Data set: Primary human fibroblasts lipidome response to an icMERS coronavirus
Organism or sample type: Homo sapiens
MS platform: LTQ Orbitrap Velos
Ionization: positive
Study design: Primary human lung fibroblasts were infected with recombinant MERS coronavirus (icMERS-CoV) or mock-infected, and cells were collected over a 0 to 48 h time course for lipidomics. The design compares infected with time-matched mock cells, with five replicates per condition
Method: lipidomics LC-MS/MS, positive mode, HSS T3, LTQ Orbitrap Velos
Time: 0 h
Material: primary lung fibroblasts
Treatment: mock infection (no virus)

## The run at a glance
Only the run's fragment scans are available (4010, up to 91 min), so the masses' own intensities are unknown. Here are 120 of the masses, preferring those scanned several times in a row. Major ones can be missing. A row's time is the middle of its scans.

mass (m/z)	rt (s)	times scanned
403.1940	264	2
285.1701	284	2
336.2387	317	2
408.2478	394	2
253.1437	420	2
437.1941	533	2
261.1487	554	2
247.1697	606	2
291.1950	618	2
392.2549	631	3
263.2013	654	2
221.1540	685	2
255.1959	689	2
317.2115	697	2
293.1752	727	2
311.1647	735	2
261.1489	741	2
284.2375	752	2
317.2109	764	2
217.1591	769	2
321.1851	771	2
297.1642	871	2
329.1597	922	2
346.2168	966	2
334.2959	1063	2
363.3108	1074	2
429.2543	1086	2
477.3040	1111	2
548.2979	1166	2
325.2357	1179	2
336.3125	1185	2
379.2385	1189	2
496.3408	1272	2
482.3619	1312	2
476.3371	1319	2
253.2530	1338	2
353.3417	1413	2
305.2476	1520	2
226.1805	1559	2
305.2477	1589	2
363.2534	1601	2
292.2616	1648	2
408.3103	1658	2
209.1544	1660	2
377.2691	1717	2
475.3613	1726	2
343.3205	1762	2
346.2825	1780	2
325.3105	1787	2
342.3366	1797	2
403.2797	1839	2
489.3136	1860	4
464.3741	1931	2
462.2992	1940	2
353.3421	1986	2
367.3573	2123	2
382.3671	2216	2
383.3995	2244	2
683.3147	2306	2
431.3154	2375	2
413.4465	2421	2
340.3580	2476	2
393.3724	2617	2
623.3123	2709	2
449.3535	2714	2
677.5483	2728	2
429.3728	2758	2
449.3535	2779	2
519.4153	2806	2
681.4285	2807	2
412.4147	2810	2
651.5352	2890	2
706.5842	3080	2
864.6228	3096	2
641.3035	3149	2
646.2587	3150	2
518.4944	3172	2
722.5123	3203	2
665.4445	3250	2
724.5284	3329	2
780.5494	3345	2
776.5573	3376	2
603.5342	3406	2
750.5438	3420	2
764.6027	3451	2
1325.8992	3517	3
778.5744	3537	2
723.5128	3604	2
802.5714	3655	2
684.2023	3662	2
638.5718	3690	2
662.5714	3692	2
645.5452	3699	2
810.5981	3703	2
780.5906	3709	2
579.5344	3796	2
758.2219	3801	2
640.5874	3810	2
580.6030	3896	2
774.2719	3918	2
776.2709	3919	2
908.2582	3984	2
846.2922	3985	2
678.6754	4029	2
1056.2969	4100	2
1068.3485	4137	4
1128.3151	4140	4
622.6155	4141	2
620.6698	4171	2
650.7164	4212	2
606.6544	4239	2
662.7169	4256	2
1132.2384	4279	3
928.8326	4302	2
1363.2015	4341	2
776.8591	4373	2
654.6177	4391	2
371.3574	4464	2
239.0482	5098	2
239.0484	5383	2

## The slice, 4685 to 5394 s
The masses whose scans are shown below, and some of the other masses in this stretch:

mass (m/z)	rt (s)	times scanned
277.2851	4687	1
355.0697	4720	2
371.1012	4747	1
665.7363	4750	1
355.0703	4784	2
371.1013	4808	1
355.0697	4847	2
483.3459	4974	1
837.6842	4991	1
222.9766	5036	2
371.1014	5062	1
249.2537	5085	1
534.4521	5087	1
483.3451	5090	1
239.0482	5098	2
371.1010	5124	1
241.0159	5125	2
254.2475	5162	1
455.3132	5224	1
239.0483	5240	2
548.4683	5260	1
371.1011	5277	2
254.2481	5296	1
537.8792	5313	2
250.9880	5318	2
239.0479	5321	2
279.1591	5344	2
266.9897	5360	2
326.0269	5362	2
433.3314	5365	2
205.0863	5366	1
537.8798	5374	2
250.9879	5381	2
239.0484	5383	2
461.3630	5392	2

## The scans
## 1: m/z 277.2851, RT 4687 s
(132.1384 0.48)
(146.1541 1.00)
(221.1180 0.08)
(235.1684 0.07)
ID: By mass alone: 146.1541 C8H20NO+, 132.1384 C7H18NO+. No formula scored well. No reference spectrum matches.

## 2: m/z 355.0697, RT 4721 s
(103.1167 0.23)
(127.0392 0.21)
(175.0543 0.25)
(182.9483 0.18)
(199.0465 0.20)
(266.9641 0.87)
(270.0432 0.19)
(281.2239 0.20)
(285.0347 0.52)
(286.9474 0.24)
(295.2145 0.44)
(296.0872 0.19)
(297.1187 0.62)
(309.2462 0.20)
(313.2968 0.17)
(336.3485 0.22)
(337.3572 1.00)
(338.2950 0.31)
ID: Reads as siloxane background ion. A better scan would help confirm this. Estimated probability 0.93.

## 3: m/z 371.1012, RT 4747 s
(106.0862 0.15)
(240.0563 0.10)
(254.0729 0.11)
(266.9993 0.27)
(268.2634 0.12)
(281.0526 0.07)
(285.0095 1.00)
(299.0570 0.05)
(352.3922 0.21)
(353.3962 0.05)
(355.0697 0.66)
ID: Reads as siloxane background ion. Estimated probability 0.95.

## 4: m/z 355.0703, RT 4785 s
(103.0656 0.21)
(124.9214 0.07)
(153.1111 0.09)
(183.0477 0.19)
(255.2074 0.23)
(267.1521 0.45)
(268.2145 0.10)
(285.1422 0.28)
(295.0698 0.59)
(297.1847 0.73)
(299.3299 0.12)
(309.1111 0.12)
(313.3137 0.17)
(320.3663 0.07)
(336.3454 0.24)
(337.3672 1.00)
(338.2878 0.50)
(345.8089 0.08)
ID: Reads as siloxane background ion. A better scan would help confirm this. Estimated probability 0.93.

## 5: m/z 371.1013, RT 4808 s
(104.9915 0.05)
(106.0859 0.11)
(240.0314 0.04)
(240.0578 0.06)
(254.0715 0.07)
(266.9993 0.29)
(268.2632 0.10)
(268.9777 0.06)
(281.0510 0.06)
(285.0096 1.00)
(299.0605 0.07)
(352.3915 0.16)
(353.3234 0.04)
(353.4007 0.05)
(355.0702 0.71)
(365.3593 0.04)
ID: Reads as siloxane background ion. Estimated probability 0.95.

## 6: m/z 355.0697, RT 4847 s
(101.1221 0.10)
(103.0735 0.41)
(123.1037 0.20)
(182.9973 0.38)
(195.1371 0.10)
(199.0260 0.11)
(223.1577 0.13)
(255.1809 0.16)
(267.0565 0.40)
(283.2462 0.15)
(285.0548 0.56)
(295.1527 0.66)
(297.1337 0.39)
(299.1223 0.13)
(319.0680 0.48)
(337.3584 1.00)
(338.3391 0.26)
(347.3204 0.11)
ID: Reads as siloxane background ion. A better scan would help confirm this. Estimated probability 0.93.

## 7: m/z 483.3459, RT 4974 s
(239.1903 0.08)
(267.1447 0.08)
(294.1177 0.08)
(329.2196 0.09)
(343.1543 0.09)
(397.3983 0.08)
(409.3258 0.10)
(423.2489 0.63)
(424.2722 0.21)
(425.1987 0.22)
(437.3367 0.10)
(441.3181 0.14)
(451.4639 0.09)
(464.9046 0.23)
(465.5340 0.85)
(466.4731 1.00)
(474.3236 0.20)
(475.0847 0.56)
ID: Ion formula probably C29H48NaO4+. This ion alone may not settle the call. Some main peaks are unassigned, so the spectrum may be mixed.

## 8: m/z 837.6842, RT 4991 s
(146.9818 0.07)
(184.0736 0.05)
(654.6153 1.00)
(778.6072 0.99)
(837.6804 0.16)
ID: C47H95N2NaO6P+; most likely C47H95N2O6P as [M+Na]+. No structure assigned. Estimated probability 0.91. Class: Sphingolipids.
Peak formulas, by exact mass:
  m/z 146.9818 C2H5NaO4P+
  m/z 778.6072 C44H86NNaO6P+ (C3H9N lost)
  m/z 837.6804 C47H95N2NaO6P+ (precursor)

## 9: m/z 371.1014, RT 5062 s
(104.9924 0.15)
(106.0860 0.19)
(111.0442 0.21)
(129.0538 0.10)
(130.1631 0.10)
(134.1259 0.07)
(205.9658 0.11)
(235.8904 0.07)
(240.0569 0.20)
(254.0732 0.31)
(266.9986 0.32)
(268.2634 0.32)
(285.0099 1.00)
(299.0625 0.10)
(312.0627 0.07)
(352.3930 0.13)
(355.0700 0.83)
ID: Reads as siloxane background ion. Estimated probability 0.95.

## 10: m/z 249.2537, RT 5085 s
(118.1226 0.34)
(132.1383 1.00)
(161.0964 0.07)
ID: By mass alone: 132.1383 C7H18NO+, 118.1226 C6H16NO+. No formula scored well. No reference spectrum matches.

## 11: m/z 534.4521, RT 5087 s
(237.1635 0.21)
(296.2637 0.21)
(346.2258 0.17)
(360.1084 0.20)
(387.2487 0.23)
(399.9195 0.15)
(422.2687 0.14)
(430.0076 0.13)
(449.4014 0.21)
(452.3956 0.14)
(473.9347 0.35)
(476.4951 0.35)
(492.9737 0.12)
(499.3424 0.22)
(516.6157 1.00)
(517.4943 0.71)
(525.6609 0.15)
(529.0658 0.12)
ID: Ion formula probably C33H60NO4+. A better scan would help confirm this.

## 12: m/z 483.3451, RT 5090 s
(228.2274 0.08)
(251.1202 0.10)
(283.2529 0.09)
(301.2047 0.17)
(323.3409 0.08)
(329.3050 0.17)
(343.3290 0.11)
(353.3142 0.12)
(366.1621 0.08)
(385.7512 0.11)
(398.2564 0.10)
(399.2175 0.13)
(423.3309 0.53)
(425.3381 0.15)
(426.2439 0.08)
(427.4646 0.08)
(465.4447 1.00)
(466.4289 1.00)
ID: Ion formula probably C29H48NaO4+. This ion alone may not settle the call. Some main peaks are unassigned, so the spectrum may be mixed.

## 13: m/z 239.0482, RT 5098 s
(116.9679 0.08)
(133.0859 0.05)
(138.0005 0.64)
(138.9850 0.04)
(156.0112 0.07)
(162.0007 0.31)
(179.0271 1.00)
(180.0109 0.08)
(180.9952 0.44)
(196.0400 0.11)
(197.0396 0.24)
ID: Precursor loses C2H4O2 to 179.0271. Candidate ion formulas, none certain: C10H11N2O3S+, score 0.80. If right, neutral C10H10N2O3S, [M+H]+. Under C10H11N2O3S+: fragments: 180.9952 C8H5O3S+, 180.0109 C8H6NO2S+, 179.0271 C8H7N2OS+, 156.0112 C6H6NO2S+, 138.0005 C6H4NOS+. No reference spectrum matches.

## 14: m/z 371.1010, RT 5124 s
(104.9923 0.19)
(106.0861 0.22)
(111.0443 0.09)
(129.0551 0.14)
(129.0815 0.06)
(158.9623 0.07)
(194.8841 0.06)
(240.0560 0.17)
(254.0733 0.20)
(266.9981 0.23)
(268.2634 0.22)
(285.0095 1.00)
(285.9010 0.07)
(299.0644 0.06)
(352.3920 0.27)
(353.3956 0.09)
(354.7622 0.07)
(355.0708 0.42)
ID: By mass alone: 129.0551 C6H9O3+, 111.0443 C6H7O2+, 106.0861 C4H12NO2+. No formula scored well. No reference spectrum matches.

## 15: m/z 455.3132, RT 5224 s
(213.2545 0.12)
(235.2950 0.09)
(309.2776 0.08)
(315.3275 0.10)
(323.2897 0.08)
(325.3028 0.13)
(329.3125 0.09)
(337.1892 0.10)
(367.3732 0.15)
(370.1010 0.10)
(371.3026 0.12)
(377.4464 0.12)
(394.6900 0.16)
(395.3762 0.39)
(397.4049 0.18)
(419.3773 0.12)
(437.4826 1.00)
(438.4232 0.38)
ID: Ion formula probably C27H44NaO4+. This ion alone may not settle the call. Some main peaks are unassigned, so the spectrum may be mixed.

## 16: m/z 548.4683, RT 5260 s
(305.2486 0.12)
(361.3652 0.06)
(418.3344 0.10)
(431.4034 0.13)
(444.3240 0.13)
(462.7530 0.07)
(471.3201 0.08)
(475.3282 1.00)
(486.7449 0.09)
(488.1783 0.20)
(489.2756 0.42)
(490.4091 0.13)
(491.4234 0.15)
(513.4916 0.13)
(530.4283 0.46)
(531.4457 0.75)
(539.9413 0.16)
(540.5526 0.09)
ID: Ion formula probably C34H62NO4+. Some main peaks are unassigned, so the spectrum may be mixed.

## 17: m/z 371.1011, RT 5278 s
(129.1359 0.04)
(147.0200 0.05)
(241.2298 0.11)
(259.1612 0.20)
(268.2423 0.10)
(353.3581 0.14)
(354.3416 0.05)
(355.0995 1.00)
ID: Reads as siloxane background ion. A better scan would help confirm this. Estimated probability 0.93.

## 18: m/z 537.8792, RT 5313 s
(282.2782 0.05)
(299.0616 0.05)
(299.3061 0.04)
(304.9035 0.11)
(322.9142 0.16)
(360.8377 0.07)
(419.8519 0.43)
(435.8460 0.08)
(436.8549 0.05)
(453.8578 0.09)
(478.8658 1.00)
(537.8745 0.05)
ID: Reads as inorganic or metal-containing ion. Estimated probability 0.80.

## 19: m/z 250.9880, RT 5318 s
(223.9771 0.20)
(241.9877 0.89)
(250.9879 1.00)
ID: Reads as inorganic or metal-containing ion. A better scan would help confirm this. Estimated probability 0.78.

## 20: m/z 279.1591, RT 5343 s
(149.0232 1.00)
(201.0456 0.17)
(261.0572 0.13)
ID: C16H23O4+; most likely C16H22O4 as [M+H]+. No structure assigned. Estimated probability 0.78. Class: Benzene and substituted derivatives.
Peak formulas, by exact mass:
  m/z 149.0232 C8H5O3+ (C8H18O lost)

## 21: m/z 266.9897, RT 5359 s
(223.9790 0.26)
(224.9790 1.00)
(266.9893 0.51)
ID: Reads as inorganic or metal-containing ion. Estimated probability 0.80.

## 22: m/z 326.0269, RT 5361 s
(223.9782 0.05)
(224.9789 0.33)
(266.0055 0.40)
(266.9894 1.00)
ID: Precursor loses C2H4O2 to 266.0055. Candidate ion formulas, none certain: C12H12N3O4S2+, score 0.73. If right, neutral C12H11N3O4S2, [M+H]+. Under C12H12N3O4S2+: fragment formulas: 266.9894 C10H7N2O3S2+, 266.0055 C10H8N3O2S2+, 224.9789 C8H5N2O2S2+, 223.9782 C4H6N3O4S2+. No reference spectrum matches.

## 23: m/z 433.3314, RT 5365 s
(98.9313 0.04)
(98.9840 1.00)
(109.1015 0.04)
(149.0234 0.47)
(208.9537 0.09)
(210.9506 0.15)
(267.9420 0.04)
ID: Ion formula probably C27H45O4+. Some main peaks are unassigned, so the spectrum may be mixed.

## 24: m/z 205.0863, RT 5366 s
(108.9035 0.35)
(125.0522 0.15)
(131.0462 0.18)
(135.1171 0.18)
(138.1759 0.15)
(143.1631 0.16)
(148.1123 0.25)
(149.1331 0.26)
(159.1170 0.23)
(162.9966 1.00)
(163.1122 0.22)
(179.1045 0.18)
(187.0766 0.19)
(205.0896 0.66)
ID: Precursor loses H2O to 187.0766. No formula scored well. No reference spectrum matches.

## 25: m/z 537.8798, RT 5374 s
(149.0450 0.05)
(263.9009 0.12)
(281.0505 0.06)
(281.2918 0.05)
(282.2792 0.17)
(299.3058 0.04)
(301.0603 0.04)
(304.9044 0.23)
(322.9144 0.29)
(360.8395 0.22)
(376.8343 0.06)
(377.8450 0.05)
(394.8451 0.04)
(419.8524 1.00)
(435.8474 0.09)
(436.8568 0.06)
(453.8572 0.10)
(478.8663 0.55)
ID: Reads as inorganic or metal-containing ion. Estimated probability 0.80.

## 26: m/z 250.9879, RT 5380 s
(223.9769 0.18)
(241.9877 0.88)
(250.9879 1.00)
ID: Reads as inorganic or metal-containing ion. Estimated probability 0.80.

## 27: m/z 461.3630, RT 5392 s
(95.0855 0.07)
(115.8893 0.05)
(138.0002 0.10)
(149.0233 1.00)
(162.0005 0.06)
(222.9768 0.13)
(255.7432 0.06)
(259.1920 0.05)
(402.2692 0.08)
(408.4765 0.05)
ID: C29H49O4+; most likely C29H48O4 as [M+H]+. No structure assigned. Estimated probability 0.83. Class: Benzene and substituted derivatives.
Possible structures for C29H48O4 [M+H]+ (probability):
  1-O-decyl 2-O-undecyl benzene-1,2-dicarboxylate, CCCCCCCCCCCOC(=O)c1ccccc1C(=O)OCCCCCCCCCC, p=0.15
  2-henicosoxycarbonylbenzoic acid, CCCCCCCCCCCCCCCCCCCCCOC(=O)c1ccccc1C(=O)O, p=0.05
  1-O-octyl 2-O-tridecyl benzene-1,2-dicarboxylate, CCCCCCCCCCCCCOC(=O)c1ccccc1C(=O)OCCCCCCCC, p=0.04
  none of these, p=0.76
Peak formulas, by exact mass:
  m/z 95.0855 C7H11+
  m/z 149.0233 C8H5O3+

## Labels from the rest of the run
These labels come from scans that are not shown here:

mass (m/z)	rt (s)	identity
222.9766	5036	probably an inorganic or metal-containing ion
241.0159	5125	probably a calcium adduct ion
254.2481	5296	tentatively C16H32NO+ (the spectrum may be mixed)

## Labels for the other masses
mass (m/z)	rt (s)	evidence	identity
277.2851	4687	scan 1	unknown
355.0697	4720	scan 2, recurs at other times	probably a siloxane background ion (perhaps background, or a peak's tail)
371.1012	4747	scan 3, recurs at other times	probably a siloxane background ion (perhaps background, or a peak's tail)
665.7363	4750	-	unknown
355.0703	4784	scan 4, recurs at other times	probably a siloxane background ion (perhaps background, or a peak's tail)
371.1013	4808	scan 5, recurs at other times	probably a siloxane background ion (perhaps background, or a peak's tail)
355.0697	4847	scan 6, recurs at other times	probably a siloxane background ion (perhaps background, or a peak's tail)
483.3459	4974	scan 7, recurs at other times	tentatively C29H48NaO4+ (the spectrum may be mixed) (perhaps background, or a peak's tail)
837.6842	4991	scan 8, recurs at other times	probably C47H95N2O6P [M+Na]+ (perhaps background, or a peak's tail)
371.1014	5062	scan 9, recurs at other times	probably a siloxane background ion (perhaps background, or a peak's tail)
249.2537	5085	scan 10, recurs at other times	unknown (perhaps background, or a peak's tail)
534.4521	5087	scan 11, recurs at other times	tentatively C33H60NO4+ (perhaps background, or a peak's tail)
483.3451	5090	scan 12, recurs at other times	tentatively C29H48NaO4+ (the spectrum may be mixed) (perhaps background, or a peak's tail)
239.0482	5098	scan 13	unknown
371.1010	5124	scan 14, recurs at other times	unknown (perhaps background, or a peak's tail)
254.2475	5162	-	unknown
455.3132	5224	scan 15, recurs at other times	tentatively C27H44NaO4+ (the spectrum may be mixed) (perhaps background, or a peak's tail)
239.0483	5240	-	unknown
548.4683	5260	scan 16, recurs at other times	tentatively C34H62NO4+ (the spectrum may be mixed) (perhaps background, or a peak's tail)
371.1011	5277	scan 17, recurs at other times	probably a siloxane background ion (perhaps background, or a peak's tail)
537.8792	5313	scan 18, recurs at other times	probably an inorganic or metal-containing ion (perhaps background, or a peak's tail)
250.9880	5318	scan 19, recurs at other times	probably an inorganic or metal-containing ion (perhaps background, or a peak's tail)
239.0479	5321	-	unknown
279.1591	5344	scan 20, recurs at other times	probably C16H22O4 [M+H]+ (perhaps background, or a peak's tail)
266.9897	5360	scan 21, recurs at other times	probably an inorganic or metal-containing ion (perhaps background, or a peak's tail)
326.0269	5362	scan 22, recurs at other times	unknown (perhaps background, or a peak's tail)
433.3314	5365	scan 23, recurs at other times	tentatively C27H45O4+ (the spectrum may be mixed) (perhaps background, or a peak's tail)
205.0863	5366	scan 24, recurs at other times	unknown (perhaps background, or a peak's tail)
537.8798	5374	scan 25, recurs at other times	probably an inorganic or metal-containing ion (perhaps background, or a peak's tail)
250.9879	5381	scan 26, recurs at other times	probably an inorganic or metal-containing ion (perhaps background, or a peak's tail)
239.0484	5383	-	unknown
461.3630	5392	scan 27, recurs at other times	probably C29H48O4 [M+H]+ (perhaps background, or a peak's tail)